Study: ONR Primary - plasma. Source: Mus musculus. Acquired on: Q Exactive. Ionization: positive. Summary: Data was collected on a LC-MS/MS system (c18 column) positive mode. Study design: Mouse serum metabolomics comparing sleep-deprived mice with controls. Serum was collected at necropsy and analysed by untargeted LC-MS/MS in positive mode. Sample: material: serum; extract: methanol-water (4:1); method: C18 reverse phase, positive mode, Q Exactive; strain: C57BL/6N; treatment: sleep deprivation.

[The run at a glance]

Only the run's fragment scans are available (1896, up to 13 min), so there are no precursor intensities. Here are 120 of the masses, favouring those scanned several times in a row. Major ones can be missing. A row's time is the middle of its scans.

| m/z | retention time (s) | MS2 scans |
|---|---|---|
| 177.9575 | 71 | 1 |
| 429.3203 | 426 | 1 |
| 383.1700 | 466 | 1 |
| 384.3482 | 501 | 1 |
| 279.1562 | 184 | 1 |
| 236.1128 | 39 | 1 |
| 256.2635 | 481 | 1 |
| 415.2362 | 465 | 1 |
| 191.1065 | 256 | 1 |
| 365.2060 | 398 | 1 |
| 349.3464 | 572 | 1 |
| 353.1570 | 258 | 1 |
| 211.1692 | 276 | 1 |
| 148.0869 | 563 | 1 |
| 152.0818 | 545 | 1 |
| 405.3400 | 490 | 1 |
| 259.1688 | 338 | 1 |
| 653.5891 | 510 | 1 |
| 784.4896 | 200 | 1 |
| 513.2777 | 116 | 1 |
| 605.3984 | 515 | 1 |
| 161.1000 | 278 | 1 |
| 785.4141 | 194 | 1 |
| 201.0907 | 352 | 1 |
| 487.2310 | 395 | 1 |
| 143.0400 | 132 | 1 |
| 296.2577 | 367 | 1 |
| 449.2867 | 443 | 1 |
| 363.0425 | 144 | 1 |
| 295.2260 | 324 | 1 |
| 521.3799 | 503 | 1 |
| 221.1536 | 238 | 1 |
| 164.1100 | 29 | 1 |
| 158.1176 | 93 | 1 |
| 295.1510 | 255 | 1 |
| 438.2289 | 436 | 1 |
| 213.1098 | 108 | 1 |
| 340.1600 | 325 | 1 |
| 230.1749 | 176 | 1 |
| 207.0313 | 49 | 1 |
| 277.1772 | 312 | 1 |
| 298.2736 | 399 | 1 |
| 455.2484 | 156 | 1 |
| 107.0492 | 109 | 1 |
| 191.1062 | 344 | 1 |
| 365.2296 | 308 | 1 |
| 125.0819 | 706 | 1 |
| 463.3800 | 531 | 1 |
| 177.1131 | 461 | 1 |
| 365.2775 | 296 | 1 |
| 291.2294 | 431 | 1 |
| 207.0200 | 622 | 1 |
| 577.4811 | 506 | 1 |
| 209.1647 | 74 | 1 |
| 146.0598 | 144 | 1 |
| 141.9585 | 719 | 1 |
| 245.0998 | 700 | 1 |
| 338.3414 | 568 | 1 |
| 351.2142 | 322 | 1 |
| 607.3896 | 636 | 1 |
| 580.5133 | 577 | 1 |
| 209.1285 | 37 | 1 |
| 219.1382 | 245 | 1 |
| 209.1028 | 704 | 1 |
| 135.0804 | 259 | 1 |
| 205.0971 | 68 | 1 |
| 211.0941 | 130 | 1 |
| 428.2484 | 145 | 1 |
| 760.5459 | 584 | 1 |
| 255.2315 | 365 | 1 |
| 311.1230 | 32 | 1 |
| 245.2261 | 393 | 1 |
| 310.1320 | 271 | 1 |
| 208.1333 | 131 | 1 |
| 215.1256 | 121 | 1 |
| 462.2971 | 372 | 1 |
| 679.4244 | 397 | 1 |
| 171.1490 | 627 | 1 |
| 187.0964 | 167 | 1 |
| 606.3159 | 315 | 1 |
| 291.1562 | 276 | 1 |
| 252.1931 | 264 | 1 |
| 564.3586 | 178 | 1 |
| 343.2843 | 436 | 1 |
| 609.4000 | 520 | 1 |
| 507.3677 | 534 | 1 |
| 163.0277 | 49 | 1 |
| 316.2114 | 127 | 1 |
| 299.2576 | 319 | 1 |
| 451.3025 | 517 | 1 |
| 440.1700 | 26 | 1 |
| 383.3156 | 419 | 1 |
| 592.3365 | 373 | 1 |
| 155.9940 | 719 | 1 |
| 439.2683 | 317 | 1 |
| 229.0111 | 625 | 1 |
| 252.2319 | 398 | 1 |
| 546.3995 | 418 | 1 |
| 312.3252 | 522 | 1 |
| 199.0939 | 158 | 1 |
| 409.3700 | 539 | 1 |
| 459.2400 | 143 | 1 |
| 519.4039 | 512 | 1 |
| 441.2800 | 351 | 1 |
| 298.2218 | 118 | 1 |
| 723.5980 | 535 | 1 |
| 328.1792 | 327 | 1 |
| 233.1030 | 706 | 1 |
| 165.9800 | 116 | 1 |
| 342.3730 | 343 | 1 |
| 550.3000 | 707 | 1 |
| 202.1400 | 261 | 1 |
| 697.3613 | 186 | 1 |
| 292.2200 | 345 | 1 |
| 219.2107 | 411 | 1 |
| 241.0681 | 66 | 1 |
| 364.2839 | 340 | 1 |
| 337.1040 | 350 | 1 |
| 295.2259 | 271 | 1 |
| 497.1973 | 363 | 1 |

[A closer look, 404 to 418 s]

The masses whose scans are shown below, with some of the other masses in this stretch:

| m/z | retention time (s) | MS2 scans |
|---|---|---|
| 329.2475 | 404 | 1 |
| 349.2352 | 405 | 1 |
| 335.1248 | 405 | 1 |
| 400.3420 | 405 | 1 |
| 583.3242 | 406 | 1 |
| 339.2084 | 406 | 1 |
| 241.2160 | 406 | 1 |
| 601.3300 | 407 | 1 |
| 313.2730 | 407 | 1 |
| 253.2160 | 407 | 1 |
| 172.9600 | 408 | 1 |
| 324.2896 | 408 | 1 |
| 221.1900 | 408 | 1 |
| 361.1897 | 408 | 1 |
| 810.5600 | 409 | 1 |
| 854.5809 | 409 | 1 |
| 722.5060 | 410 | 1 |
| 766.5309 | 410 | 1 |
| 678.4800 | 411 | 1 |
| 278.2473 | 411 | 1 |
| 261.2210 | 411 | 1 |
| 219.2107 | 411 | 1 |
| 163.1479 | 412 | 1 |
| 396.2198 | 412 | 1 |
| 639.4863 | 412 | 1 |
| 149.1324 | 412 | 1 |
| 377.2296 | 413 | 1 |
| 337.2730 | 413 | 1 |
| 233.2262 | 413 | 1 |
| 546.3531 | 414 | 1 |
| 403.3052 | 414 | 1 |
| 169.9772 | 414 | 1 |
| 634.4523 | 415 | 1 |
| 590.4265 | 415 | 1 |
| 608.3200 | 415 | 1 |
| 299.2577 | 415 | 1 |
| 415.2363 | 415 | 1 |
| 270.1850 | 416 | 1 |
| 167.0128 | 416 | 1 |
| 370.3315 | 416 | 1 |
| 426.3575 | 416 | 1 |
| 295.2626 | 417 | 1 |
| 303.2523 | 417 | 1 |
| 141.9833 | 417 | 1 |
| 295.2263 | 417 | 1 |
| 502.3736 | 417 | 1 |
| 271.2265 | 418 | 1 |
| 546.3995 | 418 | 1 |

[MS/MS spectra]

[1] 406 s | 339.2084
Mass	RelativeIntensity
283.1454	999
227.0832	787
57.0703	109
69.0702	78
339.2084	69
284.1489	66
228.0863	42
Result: Mass differences fit C4H8 to 283.1454. Low-mass fragments fit 69.0702 C5H9+, 57.0703 C4H9+. Candidate ion formulas, none certain: C20H32ClO2+, score 0.17. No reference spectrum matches.

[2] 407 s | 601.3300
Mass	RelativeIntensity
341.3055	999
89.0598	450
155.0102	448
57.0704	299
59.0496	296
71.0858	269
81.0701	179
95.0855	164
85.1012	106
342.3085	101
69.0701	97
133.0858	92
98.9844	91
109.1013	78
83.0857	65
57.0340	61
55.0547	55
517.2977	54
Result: Low-mass fragments fit 133.0858 C6H13O3+, 109.1013 C8H13+, 95.0855 C7H11+, 89.0598 C4H9O2+, 85.1012 C6H13+, 83.0857 C6H11+, 81.0701 C6H9+, 71.0858 C5H11+, 69.0701 C5H9+, 59.0496 C3H7O+, 57.0704 C4H9+, 57.0340 C3H5O+, 55.0547 C4H7+. Often a marker: 89.0598 (polyethylene glycol unit); isomers are possible. No confident formula. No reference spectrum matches.

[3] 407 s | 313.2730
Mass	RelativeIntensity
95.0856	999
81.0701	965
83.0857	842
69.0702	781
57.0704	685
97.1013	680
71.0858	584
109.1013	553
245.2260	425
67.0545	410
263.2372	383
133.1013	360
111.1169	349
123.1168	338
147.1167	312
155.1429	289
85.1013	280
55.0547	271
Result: The ion is C19H37O3+. Likely class: Fatty Acyls.
Peak formulas, by exact mass:
- 263.2372 = C18H31O+
- 245.2260 = C18H29+
- 155.1429 = C10H19O+
- 147.1167 = C11H15+
- 133.1013 = C10H13+
- 123.1168 = C9H15+
- 111.1169 = C8H15+
- 109.1013 = C8H13+
- 97.1013 = C7H13+
- 95.0856 = C7H11+
- 85.1013 = C6H13+
- 83.0857 = C6H11+
- 81.0701 = C6H9+
- 71.0858 = C5H11+
- 69.0702 = C5H9+
- 67.0545 = C5H7+
- 57.0704 = C4H9+
- 55.0547 = C4H7+

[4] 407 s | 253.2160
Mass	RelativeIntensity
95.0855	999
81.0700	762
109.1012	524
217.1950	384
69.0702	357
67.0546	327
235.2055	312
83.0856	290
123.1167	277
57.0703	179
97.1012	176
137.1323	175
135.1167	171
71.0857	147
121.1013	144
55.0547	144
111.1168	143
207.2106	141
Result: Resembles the [M+H-2H2O]+ spectrum of 8-hydroxy-8-(3-octyloxiran-2-yl)octanoic acid (CCCCCCCCC1OC1C(O)CCCCCCC(=O)O, m/z 279.2319); the precursor differs by -C2H2. That gives C16H29O2+. The scaffold is a hypothesis.
Peak formulas, by exact mass:
- 235.2055 = C16H27O+ loss of H2O
- 217.1950 = C16H25+ loss of 2 H2O
- 207.2106 = C15H27+ loss of CH2O2
- 137.1323 = C10H17+
- 135.1167 = C10H15+
- 123.1167 = C9H15+
- 121.1013 = C9H13+
- 111.1168 = C8H15+
- 109.1012 = C8H13+
- 97.1012 = C7H13+
- 95.0855 = C7H11+
- 83.0856 = C6H11+
- 81.0700 = C6H9+
- 71.0857 = C5H11+
- 69.0702 = C5H9+
- 67.0546 = C5H7+
- 57.0703 = C4H9+
- 55.0547 = C4H7+

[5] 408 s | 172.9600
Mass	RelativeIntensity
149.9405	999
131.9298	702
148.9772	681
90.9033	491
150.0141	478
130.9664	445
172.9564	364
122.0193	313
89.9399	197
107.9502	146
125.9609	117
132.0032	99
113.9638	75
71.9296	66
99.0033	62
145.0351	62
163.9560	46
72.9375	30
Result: Likely inorganic or metal-containing ion.

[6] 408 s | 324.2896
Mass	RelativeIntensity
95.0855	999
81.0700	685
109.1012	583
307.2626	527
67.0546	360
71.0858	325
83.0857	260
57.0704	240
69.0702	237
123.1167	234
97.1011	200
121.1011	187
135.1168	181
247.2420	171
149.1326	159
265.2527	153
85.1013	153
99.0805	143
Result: Likely formula C20H34O2 ([M+NH4]+, ion C20H38NO2+).
Peak formulas, by exact mass:
- 307.2626 = C20H35O2+ loss of NH3
- 265.2527 = C18H33O+ loss of C2H5NO
- 247.2420 = C18H31+ loss of C2H7NO2
- 149.1326 = C11H17+
- 135.1168 = C10H15+
- 123.1167 = C9H15+
- 121.1011 = C9H13+
- 109.1012 = C8H13+
- 99.0805 = C6H11O+
- 97.1011 = C7H13+
- 95.0855 = C7H11+
- 85.1013 = C6H13+
- 83.0857 = C6H11+
- 81.0700 = C6H9+
- 71.0858 = C5H11+
- 69.0702 = C5H9+
- 67.0546 = C5H7+
- 57.0704 = C4H9+

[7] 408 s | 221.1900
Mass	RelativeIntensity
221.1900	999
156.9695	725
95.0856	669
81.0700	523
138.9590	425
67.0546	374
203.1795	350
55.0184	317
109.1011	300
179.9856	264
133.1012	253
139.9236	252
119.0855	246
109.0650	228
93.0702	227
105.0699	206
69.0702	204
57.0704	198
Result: Likely formula C15H24O ([M+H]+, ion C15H25O+).
Peak formulas, by exact mass:
- 221.1900 = precursor
- 203.1795 = C15H23+ loss of H2O
- 133.1012 = C10H13+ loss of C5H12O
- 119.0855 = C9H11+
- 109.1011 = C8H13+
- 109.0650 = C7H9O+
- 105.0699 = C8H9+
- 95.0856 = C7H11+
- 93.0702 = C7H9+
- 81.0700 = C6H9+
- 69.0702 = C5H9+
- 67.0546 = C5H7+
- 57.0704 = C4H9+
- 55.0184 = C3H3O+

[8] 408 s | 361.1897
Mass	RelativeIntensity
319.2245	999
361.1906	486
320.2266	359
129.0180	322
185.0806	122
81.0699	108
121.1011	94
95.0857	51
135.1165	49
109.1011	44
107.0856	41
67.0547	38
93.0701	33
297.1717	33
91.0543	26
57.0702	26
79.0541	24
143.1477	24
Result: Low-mass fragments fit 121.1011 C9H13+, 95.0857 C7H11+, 81.0699 C6H9+. No confident formula. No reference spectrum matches.

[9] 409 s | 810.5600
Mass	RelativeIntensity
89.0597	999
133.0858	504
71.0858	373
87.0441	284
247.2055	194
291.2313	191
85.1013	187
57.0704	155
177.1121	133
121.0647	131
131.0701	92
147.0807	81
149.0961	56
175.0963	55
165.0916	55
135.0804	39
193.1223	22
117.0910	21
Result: [M+NH4]+ of C41H76O14; a weak lead is CCCCCCCCCc1ccc(OCCOCCOCCOCCOCCOCCOCCOCCOCCOCCOCCOCCOCCO)cc1 or something close to it.
Structure candidates for C41H76O14 [M+NH4]+, most likely first:
- CCCCCCCCCc1ccc(OCCOCCOCCOCCOCCOCCOCCOCCOCCOCCOCCOCCOCCO)cc1 23%
- CCCCCCC(C)(C)c1ccc(OCCOCCOCCOCCOCCOCCOCCOCCOCCOCCOCCOCCOCCO)cc1 5%
- CCC(C)CCC(CC)c1ccc(OCCOCCOCCOCCOCCOCCOCCOCCOCCOCCOCCOCCOCCO)cc1 5%
- CCCCCC(C)(CC)c1ccc(OCCOCCOCCOCCOCCOCCOCCOCCOCCOCCOCCOCCOCCO)cc1 3%
- other 64%
Peak formulas, by exact mass:
- 291.2313 = C19H31O2+
- 247.2055 = C17H27O+
- 177.1121 = C8H17O4+
- 175.0963 = C8H15O4+
- 165.0916 = C10H13O2+
- 149.0961 = C10H13O+
- 147.0807 = C10H11O+
- 133.0858 = C6H13O3+
- 131.0701 = C6H11O3+
- 121.0647 = C8H9O+
- 89.0597 = C4H9O2+
- 87.0441 = C4H7O2+
- 85.1013 = C6H13+
- 71.0858 = C5H11+
- 57.0704 = C4H9+

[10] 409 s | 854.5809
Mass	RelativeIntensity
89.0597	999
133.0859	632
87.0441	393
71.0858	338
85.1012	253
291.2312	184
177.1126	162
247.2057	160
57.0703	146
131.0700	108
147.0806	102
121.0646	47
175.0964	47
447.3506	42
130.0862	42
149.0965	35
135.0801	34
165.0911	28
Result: [M+NH4]+ of C43H80O15; a weak lead is CCCCCCCCCc1ccc(OCCOCCOCCOCCOCCOCCOCCOCCOCCOCCOCCOCCOCCOCCO)cc1 or something close to it. Likely class: Phenol ethers.
Structure candidates for C43H80O15 [M+NH4]+, most likely first:
- CCCCCCCCCc1ccc(OCCOCCOCCOCCOCCOCCOCCOCCOCCOCCOCCOCCOCCOCCO)cc1 33%
- CCC(C)CCC(CC)c1ccc(OCCOCCOCCOCCOCCOCCOCCOCCOCCOCCOCCOCCOCCOCCO)cc1 6%
- CCCCCCC(C)(C)c1ccc(OCCOCCOCCOCCOCCOCCOCCOCCOCCOCCOCCOCCOCCOCCO)cc1 4%
- other 57%
Peak formulas, by exact mass:
- 291.2312 = C19H31O2+
- 247.2057 = C17H27O+
- 177.1126 = C8H17O4+
- 175.0964 = C8H15O4+
- 147.0806 = C10H11O+
- 133.0859 = C6H13O3+
- 131.0700 = C6H11O3+
- 121.0646 = C8H9O+
- 89.0597 = C4H9O2+
- 87.0441 = C4H7O2+
- 85.1012 = C6H13+
- 71.0858 = C5H11+
- 57.0703 = C4H9+

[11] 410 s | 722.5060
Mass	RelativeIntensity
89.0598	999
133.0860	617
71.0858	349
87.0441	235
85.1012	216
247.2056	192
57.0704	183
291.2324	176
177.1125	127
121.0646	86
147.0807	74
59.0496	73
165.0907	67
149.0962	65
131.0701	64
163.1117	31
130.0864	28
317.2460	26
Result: [M+NH4]+ of C37H68O12; a weak lead is CCCCCCCCCc1ccc(OCCOCCOCCOCCOCCOCCOCCOCCOCCOCCOCCO)cc1 or something close to it. Likely class: Phenol ethers.
Structure candidates for C37H68O12 [M+NH4]+, most likely first:
- CCCCCCCCCc1ccc(OCCOCCOCCOCCOCCOCCOCCOCCOCCOCCOCCO)cc1 37%
- CCCCCCC(C)(C)c1ccc(OCCOCCOCCOCCOCCOCCOCCOCCOCCOCCOCCO)cc1 11%
- CCC(C)CCC(CC)c1ccc(OCCOCCOCCOCCOCCOCCOCCOCCOCCOCCOCCO)cc1 6%
- other 46%
Peak formulas, by exact mass:
- 291.2324 = C19H31O2+
- 247.2056 = C17H27O+
- 177.1125 = C8H17O4+
- 165.0907 = C10H13O2+
- 149.0962 = C10H13O+
- 147.0807 = C10H11O+
- 133.0860 = C6H13O3+
- 131.0701 = C6H11O3+
- 121.0646 = C8H9O+
- 89.0598 = C4H9O2+
- 87.0441 = C4H7O2+
- 85.1012 = C6H13+
- 71.0858 = C5H11+
- 59.0496 = C3H7O+
- 57.0704 = C4H9+

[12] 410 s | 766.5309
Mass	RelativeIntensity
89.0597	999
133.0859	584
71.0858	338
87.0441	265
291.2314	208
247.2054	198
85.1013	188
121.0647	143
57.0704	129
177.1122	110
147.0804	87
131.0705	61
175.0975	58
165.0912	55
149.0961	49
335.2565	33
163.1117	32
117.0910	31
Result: [M+NH4]+ of C39H72O13; a weak lead is CCCCCCCCCc1ccc(OCCOCCOCCOCCOCCOCCOCCOCCOCCOCCOCCOCCO)cc1 or something close to it. Likely class: Phenol ethers.
Structure candidates for C39H72O13 [M+NH4]+, most likely first:
- CCCCCCCCCc1ccc(OCCOCCOCCOCCOCCOCCOCCOCCOCCOCCOCCOCCO)cc1 34%
- CCCCCCC(C)(C)c1ccc(OCCOCCOCCOCCOCCOCCOCCOCCOCCOCCOCCOCCO)cc1 10%
- CCC(C)CCC(CC)c1ccc(OCCOCCOCCOCCOCCOCCOCCOCCOCCOCCOCCOCCO)cc1 6%
- CCCCC(CCCC)c1ccc(OCCOCCOCCOCCOCCOCCOCCOCCOCCOCCOCCOCCO)cc1 3%
- other 47%
Peak formulas, by exact mass:
- 291.2314 = C19H31O2+
- 247.2054 = C17H27O+
- 177.1122 = C8H17O4+
- 165.0912 = C10H13O2+
- 149.0961 = C10H13O+
- 147.0804 = C10H11O+
- 133.0859 = C6H13O3+
- 131.0705 = C6H11O3+
- 121.0647 = C8H9O+
- 89.0597 = C4H9O2+
- 87.0441 = C4H7O2+
- 85.1013 = C6H13+
- 71.0858 = C5H11+
- 57.0704 = C4H9+

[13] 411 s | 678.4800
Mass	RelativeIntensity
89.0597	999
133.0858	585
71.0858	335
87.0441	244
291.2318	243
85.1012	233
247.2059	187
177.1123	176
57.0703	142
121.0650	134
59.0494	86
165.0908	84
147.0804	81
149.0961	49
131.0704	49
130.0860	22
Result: Likely formula C35H64O11 ([M+NH4]+, ion C35H68NO11+). Likely class: Phenol ethers.
Structure candidates for C35H64O11 [M+NH4]+, most likely first:
- CCCCCCCCCc1ccc(OCCOCCOCCOCCOCCOCCOCCOCCOCCOCCO)cc1 29%
- CCCCCCC(C)(C)c1ccc(OCCOCCOCCOCCOCCOCCOCCOCCOCCOCCO)cc1 14%
- CC(C)C(C)CC(C)(C)c1ccc(OCCOCCOCCOCCOCCOCCOCCOCCOCCOCCO)cc1 6%
- CC(C)CCCCCCc1ccc(OCCOCCOCCOCCOCCOCCOCCOCCOCCOCCO)cc1 3%
- other 48%
Peak formulas, by exact mass:
- 291.2318 = C19H31O2+
- 247.2059 = C17H27O+
- 177.1123 = C8H17O4+
- 165.0908 = C10H13O2+
- 149.0961 = C10H13O+
- 147.0804 = C10H11O+
- 133.0858 = C6H13O3+
- 131.0704 = C6H11O3+
- 121.0650 = C8H9O+
- 89.0597 = C4H9O2+
- 87.0441 = C4H7O2+
- 85.1012 = C6H13+
- 71.0858 = C5H11+
- 59.0494 = C3H7O+
- 57.0703 = C4H9+

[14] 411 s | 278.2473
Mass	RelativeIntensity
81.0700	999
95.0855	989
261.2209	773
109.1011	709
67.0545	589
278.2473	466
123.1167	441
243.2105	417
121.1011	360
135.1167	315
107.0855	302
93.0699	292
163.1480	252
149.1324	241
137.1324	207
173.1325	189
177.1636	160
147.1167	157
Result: The ion is C18H32NO+.
Peak formulas, by exact mass:
- 278.2473 = precursor
- 261.2209 = C18H29O+ loss of NH3
- 243.2105 = C18H27+ loss of H2O + NH3
- 177.1636 = C13H21+
- 163.1480 = C12H19+
- 149.1324 = C11H17+
- 147.1167 = C11H15+
- 137.1324 = C10H17+
- 135.1167 = C10H15+
- 123.1167 = C9H15+
- 121.1011 = C9H13+
- 109.1011 = C8H13+
- 107.0855 = C8H11+
- 95.0855 = C7H11+
- 93.0699 = C7H9+
- 81.0700 = C6H9+
- 67.0545 = C5H7+

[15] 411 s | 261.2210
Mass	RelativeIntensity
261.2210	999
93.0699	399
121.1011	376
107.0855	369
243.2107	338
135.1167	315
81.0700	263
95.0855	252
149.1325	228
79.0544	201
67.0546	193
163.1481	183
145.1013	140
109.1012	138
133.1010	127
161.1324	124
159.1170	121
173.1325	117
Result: The ion is C18H29O+.
Peak formulas, by exact mass:
- 261.2210 = precursor
- 243.2107 = C18H27+ loss of H2O
- 173.1325 = C13H17+ loss of C5H12O
- 163.1481 = C12H19+ loss of C6H10O
- 161.1324 = C12H17+
- 159.1170 = C12H15+
- 149.1325 = C11H17+
- 145.1013 = C11H13+
- 135.1167 = C10H15+
- 133.1010 = C10H13+
- 121.1011 = C9H13+
- 109.1012 = C8H13+
- 107.0855 = C8H11+
- 95.0855 = C7H11+
- 93.0699 = C7H9+
- 81.0700 = C6H9+
- 79.0544 = C6H7+
- 67.0546 = C5H7+

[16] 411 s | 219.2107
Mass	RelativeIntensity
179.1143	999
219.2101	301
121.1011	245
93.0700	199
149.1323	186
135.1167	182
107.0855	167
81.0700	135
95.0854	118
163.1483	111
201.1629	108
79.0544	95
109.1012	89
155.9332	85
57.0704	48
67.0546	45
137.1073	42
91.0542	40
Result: Ion formula probably C16H27+.
Peak formulas, by exact mass:
- 219.2101 = precursor
- 163.1483 = C12H19+ loss of C4H8
- 149.1323 = C11H17+ loss of C5H10
- 135.1167 = C10H15+ loss of C6H12
- 121.1011 = C9H13+ loss of C7H14
- 109.1012 = C8H13+
- 107.0855 = C8H11+
- 95.0854 = C7H11+
- 93.0700 = C7H9+
- 81.0700 = C6H9+
- 79.0544 = C6H7+
- 67.0546 = C5H7+
- 57.0704 = C4H9+

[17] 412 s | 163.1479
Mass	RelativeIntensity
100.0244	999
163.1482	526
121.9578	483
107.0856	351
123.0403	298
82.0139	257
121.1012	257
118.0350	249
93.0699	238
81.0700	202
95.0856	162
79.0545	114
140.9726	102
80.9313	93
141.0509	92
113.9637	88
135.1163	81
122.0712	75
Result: The ion is C12H19+. This scan alone may not settle the call.

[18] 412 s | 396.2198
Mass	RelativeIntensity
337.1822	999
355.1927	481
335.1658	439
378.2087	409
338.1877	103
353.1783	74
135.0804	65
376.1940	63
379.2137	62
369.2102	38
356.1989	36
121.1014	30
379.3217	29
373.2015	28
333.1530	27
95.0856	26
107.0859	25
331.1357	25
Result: Mass differences fit H2O to 378.2087. Low-mass fragments fit 135.0804 C9H11O+. No confident formula. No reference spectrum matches.

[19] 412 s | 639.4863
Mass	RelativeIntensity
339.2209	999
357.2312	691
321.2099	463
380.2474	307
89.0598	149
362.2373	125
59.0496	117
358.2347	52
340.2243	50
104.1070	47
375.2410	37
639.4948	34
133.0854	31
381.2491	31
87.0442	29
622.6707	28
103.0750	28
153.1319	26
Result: Low-mass fragments fit 89.0598 C4H9O2+, 59.0496 C3H7O+. No confident formula. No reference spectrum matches.

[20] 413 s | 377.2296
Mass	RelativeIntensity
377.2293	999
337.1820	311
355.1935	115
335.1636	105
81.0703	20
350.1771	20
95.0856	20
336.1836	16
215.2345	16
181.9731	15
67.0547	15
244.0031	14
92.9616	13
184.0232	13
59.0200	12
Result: Ion formula probably C20H34NaO5+. This ion alone may not settle the call.

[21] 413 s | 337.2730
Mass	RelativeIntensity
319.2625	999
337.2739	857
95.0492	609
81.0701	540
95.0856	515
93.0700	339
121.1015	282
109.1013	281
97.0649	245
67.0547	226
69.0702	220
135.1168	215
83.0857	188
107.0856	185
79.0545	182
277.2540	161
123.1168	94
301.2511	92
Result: The ion is C21H37O3+.
Peak formulas, by exact mass:
- 337.2739 = precursor
- 319.2625 = C21H35O2+ loss of H2O
- 135.1168 = C10H15+
- 123.1168 = C9H15+
- 121.1015 = C9H13+
- 109.1013 = C8H13+
- 107.0856 = C8H11+
- 97.0649 = C6H9O+
- 95.0856 = C7H11+
- 95.0492 = C6H7O+
- 93.0700 = C7H9+
- 83.0857 = C6H11+
- 81.0701 = C6H9+
- 79.0545 = C6H7+
- 69.0702 = C5H9+
- 67.0547 = C5H7+

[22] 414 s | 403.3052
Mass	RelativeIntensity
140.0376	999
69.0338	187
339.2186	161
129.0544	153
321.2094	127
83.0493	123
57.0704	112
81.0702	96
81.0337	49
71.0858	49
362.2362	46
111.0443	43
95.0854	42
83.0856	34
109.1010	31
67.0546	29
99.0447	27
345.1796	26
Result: The ion is C22H43O6+. This scan alone may not settle the call. Much of the strong signal is not assigned to this ion.

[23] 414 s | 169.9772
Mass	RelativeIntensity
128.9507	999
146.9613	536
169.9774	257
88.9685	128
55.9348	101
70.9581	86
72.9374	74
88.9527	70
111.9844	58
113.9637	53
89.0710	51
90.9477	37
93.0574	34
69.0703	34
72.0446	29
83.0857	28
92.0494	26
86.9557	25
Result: Likely inorganic or metal-containing ion.

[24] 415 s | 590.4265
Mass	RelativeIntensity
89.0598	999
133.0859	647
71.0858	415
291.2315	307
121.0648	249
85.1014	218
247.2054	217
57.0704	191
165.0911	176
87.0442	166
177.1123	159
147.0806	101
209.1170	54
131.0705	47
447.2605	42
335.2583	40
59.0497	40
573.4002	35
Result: [M+NH4]+ of C31H56O9; a weak lead is CCCCCCCCCc1ccc(OCCOCCOCCOCCOCCOCCOCCOCCO)cc1 or something close to it. Likely class: Phenol ethers.
Structure candidates for C31H56O9 [M+NH4]+, most likely first:
- CCCCCCCCCc1ccc(OCCOCCOCCOCCOCCOCCOCCOCCO)cc1 30%
- CCCCCCC(C)(C)c1ccc(OCCOCCOCCOCCOCCOCCOCCOCCO)cc1 20%
- other 50%
Peak formulas, by exact mass:
- 447.2605 = C22H39O9+
- 291.2315 = C19H31O2+
- 247.2054 = C17H27O+
- 209.1170 = C12H17O3+
- 165.0911 = C10H13O2+
- 147.0806 = C10H11O+
- 131.0705 = C6H11O3+
- 121.0648 = C8H9O+
- 87.0442 = C4H7O2+
- 85.1014 = C6H13+
- 71.0858 = C5H11+
- 57.0704 = C4H9+

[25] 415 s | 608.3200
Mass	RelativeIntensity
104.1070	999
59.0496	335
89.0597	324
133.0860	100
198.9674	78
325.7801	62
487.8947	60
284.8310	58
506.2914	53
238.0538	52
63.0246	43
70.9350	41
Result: Low-mass fragments fit 133.0860 C6H13O3+, 104.1070 C5H14NO+, 89.0597 C4H9O2+, 59.0496 C3H7O+. Often a marker: 104.1070 (choline), 89.0597 (polyethylene glycol unit); isomers are possible. No confident formula. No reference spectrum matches.

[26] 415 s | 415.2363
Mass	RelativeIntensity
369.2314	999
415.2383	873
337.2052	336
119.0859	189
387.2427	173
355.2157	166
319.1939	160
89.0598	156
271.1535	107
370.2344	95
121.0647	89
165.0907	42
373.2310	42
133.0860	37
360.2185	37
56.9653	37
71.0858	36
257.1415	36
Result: Mass differences fit CO to 387.2427, CH2O2 to 369.2314, C2H4O2 to 355.2157. Low-mass fragments fit 121.0647 C8H9O+, 119.0859 C9H11+, 89.0598 C4H9O2+. Often a marker: 89.0598 (polyethylene glycol unit); isomers are possible. No confident formula. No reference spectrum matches.

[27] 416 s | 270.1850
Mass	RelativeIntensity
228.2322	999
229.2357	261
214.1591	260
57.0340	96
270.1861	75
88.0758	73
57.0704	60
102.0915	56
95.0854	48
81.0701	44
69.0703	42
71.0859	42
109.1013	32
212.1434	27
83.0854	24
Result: The ion is C18H24NO+. This scan alone may not settle the call. Much of the strong signal is not assigned to this ion.

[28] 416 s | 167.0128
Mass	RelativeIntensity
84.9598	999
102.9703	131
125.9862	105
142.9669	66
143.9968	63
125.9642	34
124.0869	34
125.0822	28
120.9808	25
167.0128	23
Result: Likely inorganic or metal-containing ion.

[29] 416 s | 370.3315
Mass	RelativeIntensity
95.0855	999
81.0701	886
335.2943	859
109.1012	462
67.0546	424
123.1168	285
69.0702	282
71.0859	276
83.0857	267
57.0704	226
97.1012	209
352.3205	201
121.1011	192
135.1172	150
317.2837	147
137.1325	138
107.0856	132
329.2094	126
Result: Likely formula C22H43NO3 ([M+H]+, ion C22H44NO3+).
Peak formulas, by exact mass:
- 352.3205 = C22H42NO2+ loss of H2O
- 335.2943 = C22H39O2+ loss of H2O + NH3
- 317.2837 = C22H37O+ loss of 2 H2O + NH3
- 137.1325 = C10H17+
- 135.1172 = C10H15+
- 123.1168 = C9H15+
- 121.1011 = C9H13+
- 109.1012 = C8H13+
- 107.0856 = C8H11+
- 97.1012 = C7H13+
- 95.0855 = C7H11+
- 83.0857 = C6H11+
- 81.0701 = C6H9+
- 71.0859 = C5H11+
- 69.0702 = C5H9+
- 67.0546 = C5H7+
- 57.0704 = C4H9+

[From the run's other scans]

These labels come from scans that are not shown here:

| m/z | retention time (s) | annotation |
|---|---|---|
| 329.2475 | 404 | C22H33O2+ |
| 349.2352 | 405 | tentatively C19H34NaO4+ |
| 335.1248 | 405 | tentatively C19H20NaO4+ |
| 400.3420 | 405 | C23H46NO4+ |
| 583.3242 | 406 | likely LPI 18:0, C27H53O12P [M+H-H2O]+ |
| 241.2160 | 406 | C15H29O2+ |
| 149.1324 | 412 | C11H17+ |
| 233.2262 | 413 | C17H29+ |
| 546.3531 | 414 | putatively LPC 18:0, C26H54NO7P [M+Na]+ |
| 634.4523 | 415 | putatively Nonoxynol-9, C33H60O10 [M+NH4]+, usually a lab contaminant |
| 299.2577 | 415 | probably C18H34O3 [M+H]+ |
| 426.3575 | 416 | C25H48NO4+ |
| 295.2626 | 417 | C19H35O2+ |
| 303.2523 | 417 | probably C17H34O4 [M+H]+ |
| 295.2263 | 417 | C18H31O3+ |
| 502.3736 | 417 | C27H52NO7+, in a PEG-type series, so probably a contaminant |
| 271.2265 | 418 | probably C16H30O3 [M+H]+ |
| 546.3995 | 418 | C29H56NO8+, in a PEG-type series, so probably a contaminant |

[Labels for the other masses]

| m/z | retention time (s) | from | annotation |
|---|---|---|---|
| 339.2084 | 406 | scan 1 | unknown |
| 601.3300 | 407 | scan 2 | unknown |
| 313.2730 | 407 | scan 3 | C19H37O3+ |
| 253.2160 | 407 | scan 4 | C16H29O2+ |
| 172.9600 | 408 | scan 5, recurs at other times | probably an inorganic or metal-containing ion (perhaps background, or a peak's tail) |
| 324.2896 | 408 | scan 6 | probably C20H34O2 [M+NH4]+ |
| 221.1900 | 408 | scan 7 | probably C15H24O [M+H]+ |
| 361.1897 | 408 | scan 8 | unknown |
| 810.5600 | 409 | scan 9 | tentatively CCCCCCCCCc1ccc(OCCOCCOCCOCCOCCOCCOCCOCCOCCOCCOCCOCCOCCO)cc1 or an isomer, C41H76O14 [M+NH4]+, usually a lab contaminant |
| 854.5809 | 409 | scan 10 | tentatively CCCCCCCCCc1ccc(OCCOCCOCCOCCOCCOCCOCCOCCOCCOCCOCCOCCOCCOCCO)cc1 or an isomer, C43H80O15 [M+NH4]+, usually a lab contaminant |
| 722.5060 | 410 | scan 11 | tentatively CCCCCCCCCc1ccc(OCCOCCOCCOCCOCCOCCOCCOCCOCCOCCOCCO)cc1 or an isomer, C37H68O12 [M+NH4]+, usually a lab contaminant |
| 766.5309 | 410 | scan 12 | tentatively CCCCCCCCCc1ccc(OCCOCCOCCOCCOCCOCCOCCOCCOCCOCCOCCOCCO)cc1 or an isomer, C39H72O13 [M+NH4]+, usually a lab contaminant |
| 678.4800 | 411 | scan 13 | probably C35H64O11 [M+NH4]+, in a PEG-type series, so probably a contaminant |
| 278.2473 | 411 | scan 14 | C18H32NO+ |
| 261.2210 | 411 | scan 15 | C18H29O+ |
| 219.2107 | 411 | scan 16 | tentatively C16H27+ |
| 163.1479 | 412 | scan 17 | probably C12H19+ |
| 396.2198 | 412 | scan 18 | unknown |
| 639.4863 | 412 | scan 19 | unknown |
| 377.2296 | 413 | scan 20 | tentatively C20H34NaO5+ |
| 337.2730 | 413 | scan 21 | C21H37O3+ |
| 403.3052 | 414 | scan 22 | probably C22H43O6+ (the spectrum may be mixed) |
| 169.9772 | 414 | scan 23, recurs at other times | probably an inorganic or metal-containing ion (perhaps background, or a peak's tail) |
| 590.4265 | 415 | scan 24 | tentatively CCCCCCCCCc1ccc(OCCOCCOCCOCCOCCOCCOCCOCCO)cc1 or an isomer, C31H56O9 [M+NH4]+, usually a lab contaminant |
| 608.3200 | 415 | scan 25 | unknown |
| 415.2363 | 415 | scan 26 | unknown |
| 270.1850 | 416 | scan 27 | probably C18H24NO+ (the spectrum may be mixed) |
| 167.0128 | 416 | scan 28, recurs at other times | probably an inorganic or metal-containing ion (perhaps background, or a peak's tail) |
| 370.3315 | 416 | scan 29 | probably C22H43NO3 [M+H]+ |
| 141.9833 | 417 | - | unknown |